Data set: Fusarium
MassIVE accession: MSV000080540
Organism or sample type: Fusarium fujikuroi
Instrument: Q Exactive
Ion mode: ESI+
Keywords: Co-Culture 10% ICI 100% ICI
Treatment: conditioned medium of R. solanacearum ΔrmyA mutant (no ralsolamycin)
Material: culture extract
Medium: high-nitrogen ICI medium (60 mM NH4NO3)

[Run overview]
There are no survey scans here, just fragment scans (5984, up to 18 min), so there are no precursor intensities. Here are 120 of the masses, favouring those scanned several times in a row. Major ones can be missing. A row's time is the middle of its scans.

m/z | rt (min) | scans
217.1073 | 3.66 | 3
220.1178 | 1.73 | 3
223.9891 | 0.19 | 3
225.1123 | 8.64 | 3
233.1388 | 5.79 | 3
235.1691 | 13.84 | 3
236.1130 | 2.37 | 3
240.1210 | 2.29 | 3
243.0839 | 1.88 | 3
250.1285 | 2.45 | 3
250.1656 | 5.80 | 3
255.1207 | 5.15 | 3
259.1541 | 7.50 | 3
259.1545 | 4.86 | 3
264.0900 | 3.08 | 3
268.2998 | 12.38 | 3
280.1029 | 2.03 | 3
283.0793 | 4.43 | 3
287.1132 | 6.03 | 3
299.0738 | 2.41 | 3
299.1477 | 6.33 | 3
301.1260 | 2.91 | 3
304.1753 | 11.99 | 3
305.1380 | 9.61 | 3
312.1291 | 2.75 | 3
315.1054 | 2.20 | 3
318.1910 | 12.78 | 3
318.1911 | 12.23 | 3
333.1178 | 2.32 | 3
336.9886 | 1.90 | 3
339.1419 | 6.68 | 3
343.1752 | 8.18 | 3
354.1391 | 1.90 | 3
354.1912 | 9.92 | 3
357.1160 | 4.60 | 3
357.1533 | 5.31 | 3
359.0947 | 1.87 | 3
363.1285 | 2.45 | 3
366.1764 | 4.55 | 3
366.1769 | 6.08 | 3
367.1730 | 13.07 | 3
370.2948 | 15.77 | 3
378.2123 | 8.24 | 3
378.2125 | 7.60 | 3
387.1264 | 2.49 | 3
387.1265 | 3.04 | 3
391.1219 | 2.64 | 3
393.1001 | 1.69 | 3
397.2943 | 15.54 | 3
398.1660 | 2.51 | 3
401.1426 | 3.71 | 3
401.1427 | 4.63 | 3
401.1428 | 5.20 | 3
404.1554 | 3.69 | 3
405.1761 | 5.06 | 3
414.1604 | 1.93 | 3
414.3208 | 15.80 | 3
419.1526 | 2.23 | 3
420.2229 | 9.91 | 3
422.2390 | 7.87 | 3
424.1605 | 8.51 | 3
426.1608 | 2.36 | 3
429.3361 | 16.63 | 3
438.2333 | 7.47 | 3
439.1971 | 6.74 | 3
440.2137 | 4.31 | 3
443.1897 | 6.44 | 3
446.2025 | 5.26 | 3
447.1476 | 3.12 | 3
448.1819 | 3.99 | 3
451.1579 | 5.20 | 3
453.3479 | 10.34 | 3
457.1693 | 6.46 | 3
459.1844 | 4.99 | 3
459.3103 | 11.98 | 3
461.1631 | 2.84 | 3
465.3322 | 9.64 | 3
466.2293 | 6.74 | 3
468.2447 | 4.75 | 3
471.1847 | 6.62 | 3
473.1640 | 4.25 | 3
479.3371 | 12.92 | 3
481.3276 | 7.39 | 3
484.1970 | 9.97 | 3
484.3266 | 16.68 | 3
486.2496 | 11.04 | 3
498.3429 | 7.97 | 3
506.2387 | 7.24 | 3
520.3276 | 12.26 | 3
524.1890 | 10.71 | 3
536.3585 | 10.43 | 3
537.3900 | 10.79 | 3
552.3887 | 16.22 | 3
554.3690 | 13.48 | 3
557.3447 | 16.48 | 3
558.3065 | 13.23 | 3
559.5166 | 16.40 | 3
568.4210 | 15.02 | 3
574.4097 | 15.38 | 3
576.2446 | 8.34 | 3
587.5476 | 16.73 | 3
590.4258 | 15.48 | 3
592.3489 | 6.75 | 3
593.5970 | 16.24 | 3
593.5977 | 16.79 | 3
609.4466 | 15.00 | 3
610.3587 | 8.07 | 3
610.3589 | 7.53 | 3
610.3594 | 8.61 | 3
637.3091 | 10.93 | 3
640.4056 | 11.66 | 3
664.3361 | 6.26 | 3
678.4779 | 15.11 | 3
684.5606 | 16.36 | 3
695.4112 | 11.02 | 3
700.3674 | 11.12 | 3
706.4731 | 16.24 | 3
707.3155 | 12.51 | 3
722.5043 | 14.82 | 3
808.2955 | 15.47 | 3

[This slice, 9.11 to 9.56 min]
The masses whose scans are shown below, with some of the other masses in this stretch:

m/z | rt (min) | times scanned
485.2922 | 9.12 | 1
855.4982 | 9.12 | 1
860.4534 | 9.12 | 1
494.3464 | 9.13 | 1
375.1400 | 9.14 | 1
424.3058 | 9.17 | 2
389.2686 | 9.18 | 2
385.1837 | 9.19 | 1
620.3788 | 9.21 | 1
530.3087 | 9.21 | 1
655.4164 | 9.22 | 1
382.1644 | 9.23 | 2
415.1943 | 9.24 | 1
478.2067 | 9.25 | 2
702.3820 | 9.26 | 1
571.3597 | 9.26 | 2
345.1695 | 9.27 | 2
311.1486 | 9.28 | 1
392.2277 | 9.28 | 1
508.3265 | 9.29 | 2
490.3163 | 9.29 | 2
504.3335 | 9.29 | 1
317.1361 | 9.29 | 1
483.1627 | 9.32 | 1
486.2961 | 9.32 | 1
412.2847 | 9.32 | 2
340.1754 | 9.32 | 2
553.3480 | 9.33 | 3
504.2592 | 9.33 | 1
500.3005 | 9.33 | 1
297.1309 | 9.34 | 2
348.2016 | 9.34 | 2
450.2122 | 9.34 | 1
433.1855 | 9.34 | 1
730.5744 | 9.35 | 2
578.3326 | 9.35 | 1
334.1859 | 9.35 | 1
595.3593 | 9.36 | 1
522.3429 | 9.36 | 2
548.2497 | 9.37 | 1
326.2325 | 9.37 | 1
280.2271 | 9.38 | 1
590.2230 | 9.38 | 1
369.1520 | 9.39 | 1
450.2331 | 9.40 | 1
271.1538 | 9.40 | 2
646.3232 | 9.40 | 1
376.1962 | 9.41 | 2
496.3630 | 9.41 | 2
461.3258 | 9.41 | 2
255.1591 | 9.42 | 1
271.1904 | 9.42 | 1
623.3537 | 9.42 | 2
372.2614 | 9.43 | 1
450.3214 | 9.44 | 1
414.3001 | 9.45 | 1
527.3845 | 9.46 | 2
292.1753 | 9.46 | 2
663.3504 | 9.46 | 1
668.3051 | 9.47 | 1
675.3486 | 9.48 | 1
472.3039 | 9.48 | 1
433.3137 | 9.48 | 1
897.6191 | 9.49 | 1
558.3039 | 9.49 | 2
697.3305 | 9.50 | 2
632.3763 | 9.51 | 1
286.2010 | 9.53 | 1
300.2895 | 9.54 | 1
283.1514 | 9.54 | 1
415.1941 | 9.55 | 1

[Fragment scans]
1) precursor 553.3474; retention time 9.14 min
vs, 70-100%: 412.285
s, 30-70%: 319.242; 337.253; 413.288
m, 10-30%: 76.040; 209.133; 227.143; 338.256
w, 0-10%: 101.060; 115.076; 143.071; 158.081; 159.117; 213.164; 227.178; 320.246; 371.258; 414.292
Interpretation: Best ion formula, uncertain: C29H49N2O8+.

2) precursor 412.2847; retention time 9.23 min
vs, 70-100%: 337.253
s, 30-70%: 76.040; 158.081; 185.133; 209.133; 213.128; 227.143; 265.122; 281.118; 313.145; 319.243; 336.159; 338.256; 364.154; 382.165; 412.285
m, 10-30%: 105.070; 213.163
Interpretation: Composition C26H38NO3+; not identified further. Confidence 0.98.
Fragment ions: 412.285 = precursor; 337.253 = C24H33O+ loss of C2H5NO2; 319.243 = C24H31+ loss of C2H7NO3; 227.143 = C16H19O+; 213.163 = C16H21+; 213.128 = C15H17O+; 209.133 = C16H17+; 185.133 = C14H17+; 158.081 = C7H12NO3+; 105.070 = C8H9+; 76.040 = C2H6NO2+

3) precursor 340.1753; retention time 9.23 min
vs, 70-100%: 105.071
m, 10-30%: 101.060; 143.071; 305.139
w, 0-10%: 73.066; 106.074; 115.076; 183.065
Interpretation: Likely formula C17H22O6 ([M+NH4]+, ion C17H26NO6+). Confidence 0.98.
Fragment ions: 305.139 = C17H21O5+ loss of H2O + NH3; 183.065 = C9H11O4+; 115.076 = C6H11O2+; 105.071 = C8H9+; 101.060 = C5H9O2+; 73.066 = C4H9O+

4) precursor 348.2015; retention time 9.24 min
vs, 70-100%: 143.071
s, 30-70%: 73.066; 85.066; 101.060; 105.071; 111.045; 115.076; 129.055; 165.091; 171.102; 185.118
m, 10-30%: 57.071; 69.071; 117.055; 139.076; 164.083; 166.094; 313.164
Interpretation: Likely formula C16H26O7 ([M+NH4]+, ion C16H30NO7+). Confidence 0.79.
Fragment ions: 313.164 = C16H25O6+ loss of H2O + NH3; 185.118 = C10H17O3+; 171.102 = C9H15O3+; 165.091 = C10H13O2+; 164.083 = C10H12O2+•; 139.076 = C8H11O2+; 129.055 = C6H9O3+; 117.055 = C5H9O3+; 115.076 = C6H11O2+; 111.045 = C6H7O2+; 105.071 = C8H9+; 101.060 = C5H9O2+; 85.066 = C5H9O+; 73.066 = C4H9O+; 69.071 = C5H9+; 57.071 = C4H9+

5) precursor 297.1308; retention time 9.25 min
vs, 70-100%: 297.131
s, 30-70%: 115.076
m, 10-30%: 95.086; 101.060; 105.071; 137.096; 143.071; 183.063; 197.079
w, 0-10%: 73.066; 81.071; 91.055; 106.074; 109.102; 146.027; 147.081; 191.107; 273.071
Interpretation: Likely formula C13H22O6 ([M+Na]+, ion C13H22NaO6+). Confidence 0.95.
Fragment ions: 297.131 = precursor; 197.079 = C8H14NaO4+; 191.107 = C12H15O2+; 183.063 = C7H12NaO4+; 147.081 = C10H11O+; 137.096 = C9H13O+; 115.076 = C6H11O2+; 109.102 = C8H13+; 105.071 = C8H9+; 101.060 = C5H9O2+; 95.086 = C7H11+; 91.055 = C7H7+; 81.071 = C6H9+; 73.066 = C4H9O+

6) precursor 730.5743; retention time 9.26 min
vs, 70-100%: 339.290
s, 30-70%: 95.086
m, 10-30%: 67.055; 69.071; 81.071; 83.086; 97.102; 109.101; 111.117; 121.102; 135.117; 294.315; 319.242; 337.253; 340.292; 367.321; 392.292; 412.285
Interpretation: Composition C41H81NO7P+; not identified further. Confidence 1.00. Class: Glycerophospholipids.
Fragment ions: 412.285 = C19H43NO6P+; 392.292 = C20H43NO4P+; 367.321 = C23H43O3+; 339.290 = C21H39O3+; 135.117 = C10H15+; 121.102 = C9H13+; 111.117 = C8H15+; 109.101 = C8H13+; 97.102 = C7H13+; 95.086 = C7H11+; 83.086 = C6H11+; 81.071 = C6H9+; 69.071 = C5H9+; 67.055 = C5H7+

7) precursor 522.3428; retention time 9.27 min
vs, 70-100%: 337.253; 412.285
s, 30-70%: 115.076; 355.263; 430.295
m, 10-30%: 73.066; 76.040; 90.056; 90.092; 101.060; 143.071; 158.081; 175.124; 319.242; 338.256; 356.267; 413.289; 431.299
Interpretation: Likely formula C29H47NO7 ([M+H]+, ion C29H48NO7+). Confidence 0.96. Class: Steroids and steroid derivatives.
Fragment ions: 430.295 = C26H40NO4+ loss of C3H8O3; 412.285 = C26H38NO3+; 355.263 = C24H35O2+; 158.081 = C7H12NO3+; 115.076 = C6H11O2+; 101.060 = C5H9O2+; 90.092 = C4H12NO+; 90.056 = C3H8NO2+; 76.040 = C2H6NO2+; 73.066 = C4H9O+

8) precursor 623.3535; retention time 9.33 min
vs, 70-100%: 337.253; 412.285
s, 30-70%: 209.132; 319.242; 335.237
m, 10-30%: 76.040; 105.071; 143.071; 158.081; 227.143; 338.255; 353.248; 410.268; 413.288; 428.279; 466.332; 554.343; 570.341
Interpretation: By mass alone: 105.071 C8H9+, 76.040 C2H6NO2+.

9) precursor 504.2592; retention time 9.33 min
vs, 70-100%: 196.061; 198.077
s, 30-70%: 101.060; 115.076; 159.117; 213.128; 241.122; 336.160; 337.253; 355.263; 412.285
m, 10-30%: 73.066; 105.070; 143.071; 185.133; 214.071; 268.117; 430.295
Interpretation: Likely formula C27H37NO8 ([M+H]+, ion C27H38NO8+). Confidence 0.84.
Fragment ions: 355.263 = C24H35O2+; 337.253 = C24H33O+; 336.160 = C18H24O6+•; 268.117 = C13H18NO5+; 241.122 = C16H17O2+; 214.071 = C9H12NO5+; 213.128 = C15H17O+; 198.077 = C9H12NO4+; 196.061 = C9H10NO4+; 185.133 = C14H17+; 159.117 = C12H15+; 115.076 = C6H11O2+; 105.070 = C8H9+; 101.060 = C5H9O2+; 73.066 = C4H9O+

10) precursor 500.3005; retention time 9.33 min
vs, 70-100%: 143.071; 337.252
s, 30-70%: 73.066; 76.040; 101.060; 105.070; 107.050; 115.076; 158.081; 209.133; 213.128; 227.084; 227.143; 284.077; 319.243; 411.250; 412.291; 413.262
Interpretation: By mass alone: 105.070 C8H9+, 101.060 C5H9O2+, 76.040 C2H6NO2+, 73.066 C4H9O+. Ranked ion formulas (unconfirmed): C22H47NO9P+, score 0.08.

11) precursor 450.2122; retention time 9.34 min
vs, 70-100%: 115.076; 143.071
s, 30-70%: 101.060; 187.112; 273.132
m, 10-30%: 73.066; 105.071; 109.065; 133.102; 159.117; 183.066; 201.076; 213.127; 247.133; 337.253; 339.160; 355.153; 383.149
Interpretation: Likely formula C23H28O8 ([M+NH4]+, ion C23H32NO8+). Confidence 0.90.
Fragment ions: 383.149 = C22H23O6+; 355.153 = C21H23O5+; 339.160 = C21H23O4+; 247.133 = C15H19O3+; 213.127 = C15H17O+; 201.076 = C9H13O5+; 187.112 = C13H15O+; 183.066 = C9H11O4+; 159.117 = C12H15+; 133.102 = C10H13+; 115.076 = C6H11O2+; 109.065 = C7H9O+; 105.071 = C8H9+; 101.060 = C5H9O2+; 73.066 = C4H9O+

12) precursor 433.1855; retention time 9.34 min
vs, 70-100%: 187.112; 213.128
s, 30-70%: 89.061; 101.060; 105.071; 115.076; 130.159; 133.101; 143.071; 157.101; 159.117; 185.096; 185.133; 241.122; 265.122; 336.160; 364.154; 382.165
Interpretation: Likely formula C23H28O8 ([M+H]+, ion C23H29O8+). Confidence 0.77.
Fragment ions: 382.165 = C19H26O8+•; 364.154 = C19H24O7+•; 336.160 = C18H24O6+•; 265.122 = C18H17O2+; 241.122 = C16H17O2+; 213.128 = C15H17O+; 187.112 = C13H15O+; 185.133 = C14H17+; 185.096 = C13H13O+; 159.117 = C12H15+; 157.101 = C12H13+; 133.101 = C10H13+; 115.076 = C6H11O2+; 105.071 = C8H9+; 101.060 = C5H9O2+; 89.061 = C4H9O2+

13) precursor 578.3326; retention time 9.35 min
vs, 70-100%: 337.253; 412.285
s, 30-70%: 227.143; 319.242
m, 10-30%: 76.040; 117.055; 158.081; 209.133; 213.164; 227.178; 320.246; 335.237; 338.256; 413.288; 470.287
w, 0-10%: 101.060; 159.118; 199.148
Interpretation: By mass alone: 159.118 C12H15+, 117.055 C5H9O3+, 101.060 C5H9O2+, 76.040 C2H6NO2+. Ranked ion formulas (unconfirmed): C31H48NO9+, score 0.35.

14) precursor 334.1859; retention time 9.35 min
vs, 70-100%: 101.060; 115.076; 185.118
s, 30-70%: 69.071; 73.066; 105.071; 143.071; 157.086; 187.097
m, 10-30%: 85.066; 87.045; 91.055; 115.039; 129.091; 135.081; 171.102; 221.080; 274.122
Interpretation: Likely formula C15H24O7 ([M+NH4]+, ion C15H28NO7+). Confidence 0.84.
Fragment ions: 187.097 = C9H15O4+; 185.118 = C10H17O3+; 171.102 = C9H15O3+; 157.086 = C8H13O3+; 135.081 = C9H11O+; 129.091 = C7H13O2+; 115.076 = C6H11O2+; 115.039 = C5H7O3+; 105.071 = C8H9+; 101.060 = C5H9O2+; 91.055 = C7H7+; 87.045 = C4H7O2+; 85.066 = C5H9O+; 73.066 = C4H9O+; 69.071 = C5H9+

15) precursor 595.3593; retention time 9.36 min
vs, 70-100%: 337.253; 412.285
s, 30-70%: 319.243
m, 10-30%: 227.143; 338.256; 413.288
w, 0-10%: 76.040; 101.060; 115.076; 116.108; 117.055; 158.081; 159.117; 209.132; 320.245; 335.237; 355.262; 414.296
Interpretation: By mass alone: 159.117 C12H15+, 117.055 C5H9O3+, 101.060 C5H9O2+, 76.040 C2H6NO2+. Ranked ion formulas (unconfirmed): C31H51N2O9+, score 0.09.

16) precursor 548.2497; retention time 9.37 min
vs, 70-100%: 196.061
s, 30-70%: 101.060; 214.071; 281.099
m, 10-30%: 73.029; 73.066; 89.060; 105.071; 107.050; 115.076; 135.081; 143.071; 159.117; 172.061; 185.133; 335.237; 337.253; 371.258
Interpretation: Likely formula C28H37NO10 ([M+H]+, ion C28H38NO10+). A better scan would help confirm this. Confidence 0.82.
Fragment ions: 371.258 = C24H35O3+; 337.253 = C24H33O+; 335.237 = C24H31O+; 281.099 = C21H13O+; 214.071 = C9H12NO5+; 196.061 = C9H10NO4+; 185.133 = C14H17+; 172.061 = C7H10NO4+; 159.117 = C12H15+; 135.081 = C9H11O+; 115.076 = C6H11O2+; 107.050 = C7H7O+; 105.071 = C8H9+; 101.060 = C5H9O2+; 89.060 = C4H9O2+; 73.066 = C4H9O+; 73.029 = C3H5O2+

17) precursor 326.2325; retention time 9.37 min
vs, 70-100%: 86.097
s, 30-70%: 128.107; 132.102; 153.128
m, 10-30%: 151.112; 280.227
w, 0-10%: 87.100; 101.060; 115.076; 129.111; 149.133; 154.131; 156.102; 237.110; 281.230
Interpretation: Likely N-<9,10-dihydrojasmonoyl>-(S)-isoleucine, CCCCCC1C(=O)CCC1CC(=O)NC(C(=O)O)C(C)CC or a close isomer (C18H31NO4, [M+H]+). Confidence 0.71. Class: Carboxylic acids and derivatives.
Fragment ions: 280.227 = C17H30NO2+ loss of CH2O2; 156.102 = C8H14NO2+; 153.128 = C10H17O+; 151.112 = C10H15O+; 149.133 = C11H17+; 132.102 = C6H14NO2+; 128.107 = C7H14NO+; 115.076 = C6H11O2+; 101.060 = C5H9O2+; 86.097 = C5H12N+

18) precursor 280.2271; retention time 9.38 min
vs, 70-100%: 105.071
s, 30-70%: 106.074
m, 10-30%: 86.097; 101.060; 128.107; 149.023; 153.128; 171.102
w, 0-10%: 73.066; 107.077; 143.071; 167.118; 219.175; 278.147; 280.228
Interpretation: Composition C17H30NO2+; not identified further. Confidence 1.00.
Fragment ions: 280.228 = precursor; 219.175 = C15H23O+ loss of C2H7NO; 153.128 = C10H17O+; 105.071 = C8H9+; 101.060 = C5H9O2+; 73.066 = C4H9O+

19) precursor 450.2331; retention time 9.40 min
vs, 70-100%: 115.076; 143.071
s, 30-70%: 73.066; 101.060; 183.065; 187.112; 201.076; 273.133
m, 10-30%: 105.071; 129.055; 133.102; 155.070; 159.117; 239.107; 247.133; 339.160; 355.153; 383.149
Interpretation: Best ion formula, uncertain: C20H36NO10+. Confidence 0.56.
Fragment ions: 273.133 = C13H21O6+; 247.133 = C15H19O3+; 239.107 = C16H15O2+; 201.076 = C9H13O5+; 187.112 = C13H15O+; 183.065 = C9H11O4+; 159.117 = C12H15+; 155.070 = C8H11O3+; 133.102 = C10H13+; 129.055 = C6H9O3+; 115.076 = C6H11O2+; 105.071 = C8H9+; 101.060 = C5H9O2+; 73.066 = C4H9O+

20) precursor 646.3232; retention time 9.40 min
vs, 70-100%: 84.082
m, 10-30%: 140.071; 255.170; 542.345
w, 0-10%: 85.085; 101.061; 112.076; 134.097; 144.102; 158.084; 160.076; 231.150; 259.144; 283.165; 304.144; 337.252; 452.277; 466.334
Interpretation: Likely formula C35H43N5O7 ([M+H]+, ion C35H44N5O7+). Confidence 0.84. Class: Carboxylic acids and derivatives.
Fragment ions: 452.277 = C23H38N3O6+; 304.144 = C19H18N3O+; 283.165 = C14H23N2O4+; 259.144 = C15H19N2O2+; 255.170 = C13H23N2O3+; 231.150 = C14H19N2O+; 160.076 = C10H10NO+; 144.102 = C7H14NO2+; 140.071 = C7H10NO2+; 134.097 = C9H12N+; 112.076 = C6H10NO+; 101.061 = C5H9O2+; 84.082 = C5H10N+
Candidates for C35H43N5O7 [M+H]+, with the chance of each: apicidin F, COn1cc(CC2N=C(O)C(CCCCCC(=O)O)N=C(O)C3CCCCN3C(=O)C(Cc3ccccc3)N=C2O)c2ccccc21 (14%); other (86%)

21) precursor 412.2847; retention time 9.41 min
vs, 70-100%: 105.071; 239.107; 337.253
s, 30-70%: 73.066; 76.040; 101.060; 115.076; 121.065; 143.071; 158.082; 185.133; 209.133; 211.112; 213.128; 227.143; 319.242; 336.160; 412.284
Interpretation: Composition C26H38NO3+; not identified further. Another ion of the same compound would help confirm this. Confidence 0.95.
Fragment ions: 412.284 = precursor; 337.253 = C24H33O+ loss of C2H5NO2; 319.242 = C24H31+ loss of C2H7NO3; 239.107 = C16H15O2+; 227.143 = C16H19O+; 213.128 = C15H17O+; 211.112 = C15H15O+; 209.133 = C16H17+; 185.133 = C14H17+; 158.082 = C7H12NO3+; 121.065 = C8H9O+; 115.076 = C6H11O2+; 105.071 = C8H9+; 101.060 = C5H9O2+; 76.040 = C2H6NO2+; 73.066 = C4H9O+

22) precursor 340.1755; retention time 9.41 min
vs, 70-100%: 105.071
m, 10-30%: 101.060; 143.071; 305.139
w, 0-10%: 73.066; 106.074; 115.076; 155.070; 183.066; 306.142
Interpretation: Likely formula C17H22O6 ([M+NH4]+, ion C17H26NO6+). Confidence 0.98.
Fragment ions: 305.139 = C17H21O5+ loss of H2O + NH3; 183.066 = C9H11O4+; 155.070 = C8H11O3+; 115.076 = C6H11O2+; 105.071 = C8H9+; 101.060 = C5H9O2+; 73.066 = C4H9O+

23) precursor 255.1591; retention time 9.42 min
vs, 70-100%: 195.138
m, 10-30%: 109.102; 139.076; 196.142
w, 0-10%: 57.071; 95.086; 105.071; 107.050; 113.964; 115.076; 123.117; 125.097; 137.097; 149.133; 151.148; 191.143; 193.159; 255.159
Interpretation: Likely formula C14H22O4 ([M+H]+, ion C14H23O4+). Confidence 0.87.
Fragment ions: 255.159 = precursor; 195.138 = C12H19O2+ loss of C2H4O2; 193.159 = C13H21O+ loss of CH2O3; 191.143 = C13H19O+ loss of CH2O2 + H2O; 151.148 = C11H19+; 149.133 = C11H17+; 139.076 = C8H11O2+; 137.097 = C9H13O+; 125.097 = C8H13O+; 123.117 = C9H15+; 115.076 = C6H11O2+; 109.102 = C8H13+; 107.050 = C7H7O+; 105.071 = C8H9+; 95.086 = C7H11+; 57.071 = C4H9+

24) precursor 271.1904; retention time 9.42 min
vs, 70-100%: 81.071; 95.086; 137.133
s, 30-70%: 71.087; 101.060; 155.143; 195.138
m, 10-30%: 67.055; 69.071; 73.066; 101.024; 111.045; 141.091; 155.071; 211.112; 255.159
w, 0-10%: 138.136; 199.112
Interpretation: Likely formula C15H26O4 ([M+H]+, ion C15H27O4+). Confidence 0.83.
Fragment ions: 255.159 = C14H23O4+ loss of CH4; 195.138 = C12H19O2+ loss of C3H8O2; 155.143 = C10H19O+; 155.071 = C8H11O3+; 141.091 = C8H13O2+; 137.133 = C10H17+; 111.045 = C6H7O2+; 101.060 = C5H9O2+; 101.024 = C4H5O3+; 95.086 = C7H11+; 81.071 = C6H9+; 73.066 = C4H9O+; 71.087 = C5H11+; 69.071 = C5H9+; 67.055 = C5H7+

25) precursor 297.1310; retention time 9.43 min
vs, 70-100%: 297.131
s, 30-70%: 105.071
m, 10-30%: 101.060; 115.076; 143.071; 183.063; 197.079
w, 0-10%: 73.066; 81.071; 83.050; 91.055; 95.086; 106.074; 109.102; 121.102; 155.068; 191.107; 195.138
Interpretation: Likely formula C13H22O6 ([M+Na]+, ion C13H22NaO6+). Confidence 0.96.
Fragment ions: 297.131 = precursor; 197.079 = C8H14NaO4+; 195.138 = C12H19O2+; 191.107 = C12H15O2+; 183.063 = C7H12NaO4+; 155.068 = C6H12NaO3+; 121.102 = C9H13+; 115.076 = C6H11O2+; 109.102 = C8H13+; 105.071 = C8H9+; 101.060 = C5H9O2+; 95.086 = C7H11+; 91.055 = C7H7+; 83.050 = C5H7O+; 81.071 = C6H9+; 73.066 = C4H9O+

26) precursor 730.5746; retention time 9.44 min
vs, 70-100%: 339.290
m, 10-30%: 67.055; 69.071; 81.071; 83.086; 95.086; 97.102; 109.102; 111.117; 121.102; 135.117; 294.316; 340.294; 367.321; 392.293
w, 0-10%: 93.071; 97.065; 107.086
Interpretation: Composition C41H81NO7P+; not identified further. Confidence 1.00. Class: Glycerophospholipids.
Fragment ions: 392.293 = C20H43NO4P+; 367.321 = C23H43O3+; 339.290 = C21H39O3+; 294.316 = C20H40N+; 135.117 = C10H15+; 121.102 = C9H13+; 111.117 = C8H15+; 109.102 = C8H13+; 107.086 = C8H11+; 97.102 = C7H13+; 97.065 = C6H9O+; 95.086 = C7H11+; 93.071 = C7H9+; 83.086 = C6H11+; 81.071 = C6H9+; 69.071 = C5H9+; 67.055 = C5H7+

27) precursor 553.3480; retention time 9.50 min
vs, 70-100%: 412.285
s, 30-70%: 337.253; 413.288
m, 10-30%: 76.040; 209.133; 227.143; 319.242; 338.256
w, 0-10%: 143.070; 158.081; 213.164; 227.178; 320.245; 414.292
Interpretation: Best ion formula, uncertain: C29H49N2O8+.

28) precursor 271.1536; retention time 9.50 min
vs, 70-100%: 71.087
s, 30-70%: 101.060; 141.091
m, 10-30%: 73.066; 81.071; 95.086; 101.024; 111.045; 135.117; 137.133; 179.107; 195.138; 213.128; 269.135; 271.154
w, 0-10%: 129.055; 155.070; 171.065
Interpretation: Best ion formula, uncertain: C14H23O5+. Confidence 0.88.
Fragment ions: 271.154 = precursor; 195.138 = C12H19O2+ loss of C2H4O3; 179.107 = C11H15O2+ loss of C3H8O3; 171.065 = C8H11O4+; 155.070 = C8H11O3+; 141.091 = C8H13O2+; 137.133 = C10H17+; 135.117 = C10H15+; 129.055 = C6H9O3+; 111.045 = C6H7O2+; 101.060 = C5H9O2+; 101.024 = C4H5O3+; 95.086 = C7H11+; 81.071 = C6H9+; 73.066 = C4H9O+; 71.087 = C5H11+

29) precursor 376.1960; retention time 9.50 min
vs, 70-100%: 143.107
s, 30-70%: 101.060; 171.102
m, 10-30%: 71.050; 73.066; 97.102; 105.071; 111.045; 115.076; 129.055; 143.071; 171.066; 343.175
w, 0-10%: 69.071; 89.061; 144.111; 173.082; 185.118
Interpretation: Best ion formula, uncertain: C17H30NO8+. Confidence 0.84.
Fragment ions: 185.118 = C10H17O3+; 173.082 = C8H13O4+; 171.102 = C9H15O3+; 171.066 = C8H11O4+; 143.107 = C8H15O2+; 129.055 = C6H9O3+; 115.076 = C6H11O2+; 111.045 = C6H7O2+; 105.071 = C8H9+; 101.060 = C5H9O2+; 97.102 = C7H13+; 89.061 = C4H9O2+; 73.066 = C4H9O+; 71.050 = C4H7O+; 69.071 = C5H9+

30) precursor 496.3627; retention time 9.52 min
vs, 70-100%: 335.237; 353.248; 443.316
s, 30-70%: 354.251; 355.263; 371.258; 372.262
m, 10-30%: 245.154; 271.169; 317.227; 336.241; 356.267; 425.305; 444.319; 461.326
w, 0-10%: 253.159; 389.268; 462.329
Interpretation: Composition C28H50NO6+; not identified further. Much of the strong signal is not assigned to this ion.

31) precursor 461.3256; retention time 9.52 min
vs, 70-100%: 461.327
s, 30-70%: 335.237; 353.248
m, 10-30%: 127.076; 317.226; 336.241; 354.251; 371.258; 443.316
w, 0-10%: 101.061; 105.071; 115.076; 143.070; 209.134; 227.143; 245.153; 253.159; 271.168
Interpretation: Composition C28H45O5+; not identified further.

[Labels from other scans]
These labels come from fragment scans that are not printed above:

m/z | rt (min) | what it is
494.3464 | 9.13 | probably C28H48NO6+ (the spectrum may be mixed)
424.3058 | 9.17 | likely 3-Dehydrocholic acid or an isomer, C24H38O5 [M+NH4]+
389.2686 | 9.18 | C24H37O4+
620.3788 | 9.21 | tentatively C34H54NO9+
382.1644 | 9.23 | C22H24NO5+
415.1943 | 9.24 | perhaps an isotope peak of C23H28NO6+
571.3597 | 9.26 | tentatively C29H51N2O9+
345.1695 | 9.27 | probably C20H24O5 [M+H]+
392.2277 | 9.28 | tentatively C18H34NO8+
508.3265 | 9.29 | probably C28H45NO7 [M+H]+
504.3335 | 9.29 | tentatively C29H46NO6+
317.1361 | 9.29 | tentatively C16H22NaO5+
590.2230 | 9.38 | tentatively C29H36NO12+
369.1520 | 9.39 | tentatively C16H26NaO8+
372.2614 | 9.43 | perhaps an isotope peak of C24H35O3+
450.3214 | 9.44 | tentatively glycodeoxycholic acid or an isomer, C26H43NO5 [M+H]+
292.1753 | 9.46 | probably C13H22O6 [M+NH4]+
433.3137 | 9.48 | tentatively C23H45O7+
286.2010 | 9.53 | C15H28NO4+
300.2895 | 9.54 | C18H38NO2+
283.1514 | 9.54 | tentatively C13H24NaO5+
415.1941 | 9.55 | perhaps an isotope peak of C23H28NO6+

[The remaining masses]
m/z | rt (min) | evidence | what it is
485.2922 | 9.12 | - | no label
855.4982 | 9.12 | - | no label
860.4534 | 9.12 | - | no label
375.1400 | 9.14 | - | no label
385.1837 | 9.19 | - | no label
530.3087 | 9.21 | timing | probably [M+Na]+ of the molecule that gives 508.3265 (C28H45NO7)
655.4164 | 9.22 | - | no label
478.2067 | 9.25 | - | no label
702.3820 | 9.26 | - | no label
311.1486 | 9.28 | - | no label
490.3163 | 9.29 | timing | probably [M+H-H2O]+ of the molecule that gives 508.3265 (C28H45NO7)
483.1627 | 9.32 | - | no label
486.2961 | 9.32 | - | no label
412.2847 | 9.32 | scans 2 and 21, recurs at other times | C26H38NO3+ (perhaps background, or a peak's tail)
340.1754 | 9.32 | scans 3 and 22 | probably C17H22O6 [M+NH4]+
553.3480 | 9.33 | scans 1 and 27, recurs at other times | tentatively C29H49N2O8+ (perhaps background, or a peak's tail)
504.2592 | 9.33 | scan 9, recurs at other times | probably C27H37NO8 [M+H]+ (perhaps background, or a peak's tail)
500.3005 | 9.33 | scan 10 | no label
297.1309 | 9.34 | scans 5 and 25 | probably C13H22O6 [M+Na]+
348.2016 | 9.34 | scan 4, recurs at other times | probably C16H26O7 [M+NH4]+ (perhaps background, or a peak's tail)
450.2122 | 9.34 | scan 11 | probably C23H28O8 [M+NH4]+
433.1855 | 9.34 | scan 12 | probably C23H28O8 [M+H]+
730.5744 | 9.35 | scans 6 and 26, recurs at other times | C41H81NO7P+ (perhaps background, or a peak's tail)
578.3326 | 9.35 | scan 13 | no label
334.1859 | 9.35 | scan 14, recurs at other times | probably C15H24O7 [M+NH4]+ (perhaps background, or a peak's tail)
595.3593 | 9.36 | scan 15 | no label
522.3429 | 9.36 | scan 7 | probably C29H47NO7 [M+H]+
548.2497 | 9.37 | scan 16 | probably C28H37NO10 [M+H]+
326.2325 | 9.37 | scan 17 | likely N-<9,10-dihydrojasmonoyl>-(S)-isoleucine or an isomer, C18H31NO4 [M+H]+
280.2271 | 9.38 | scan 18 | C17H30NO2+
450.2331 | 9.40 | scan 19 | tentatively C20H36NO10+
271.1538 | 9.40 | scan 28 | tentatively C14H23O5+
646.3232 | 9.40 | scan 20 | probably C35H43N5O7 [M+H]+
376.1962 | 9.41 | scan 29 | tentatively C17H30NO8+
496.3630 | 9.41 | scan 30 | probably C28H50NO6+ (the spectrum may be mixed)
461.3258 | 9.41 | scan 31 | probably C28H45O5+
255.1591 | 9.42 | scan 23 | probably C14H22O4 [M+H]+
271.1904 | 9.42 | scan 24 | probably C15H26O4 [M+H]+
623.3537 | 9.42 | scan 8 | no label
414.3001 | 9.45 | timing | probably [M+H-2H2O]+ of the molecule that gives 450.3214 (tentatively glycodeoxycholic acid or an isomer)
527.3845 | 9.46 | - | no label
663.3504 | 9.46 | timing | probably [M+NH4]+ of the molecule that gives 646.3232 (C35H43N5O7)
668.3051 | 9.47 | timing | probably [M+Na]+ of the molecule that gives 646.3232 (C35H43N5O7)
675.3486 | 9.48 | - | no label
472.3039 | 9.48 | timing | probably [M+Na]+ of the molecule that gives 450.3214 (tentatively glycodeoxycholic acid or an isomer)
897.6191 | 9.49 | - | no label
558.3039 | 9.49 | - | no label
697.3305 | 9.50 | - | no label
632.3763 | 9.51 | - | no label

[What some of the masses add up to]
- At 9.29 min, 3 masses probably come from one molecule, C28H45NO7: 508.3265 [M+H]+, 530.3087 [M+Na]+ and 490.3163 [M+H-H2O]+.
- At 9.40 min, 3 masses probably come from one molecule, C35H43N5O7: 646.3232 [M+H]+, 668.3051 [M+Na]+ and 663.3504 [M+NH4]+.
- At 9.44 min, 3 masses probably come from one molecule, tentatively glycodeoxycholic acid or an isomer (C26H43NO5): 450.3214 [M+H]+, 472.3039 [M+Na]+ and 414.3001 [M+H-2H2O]+.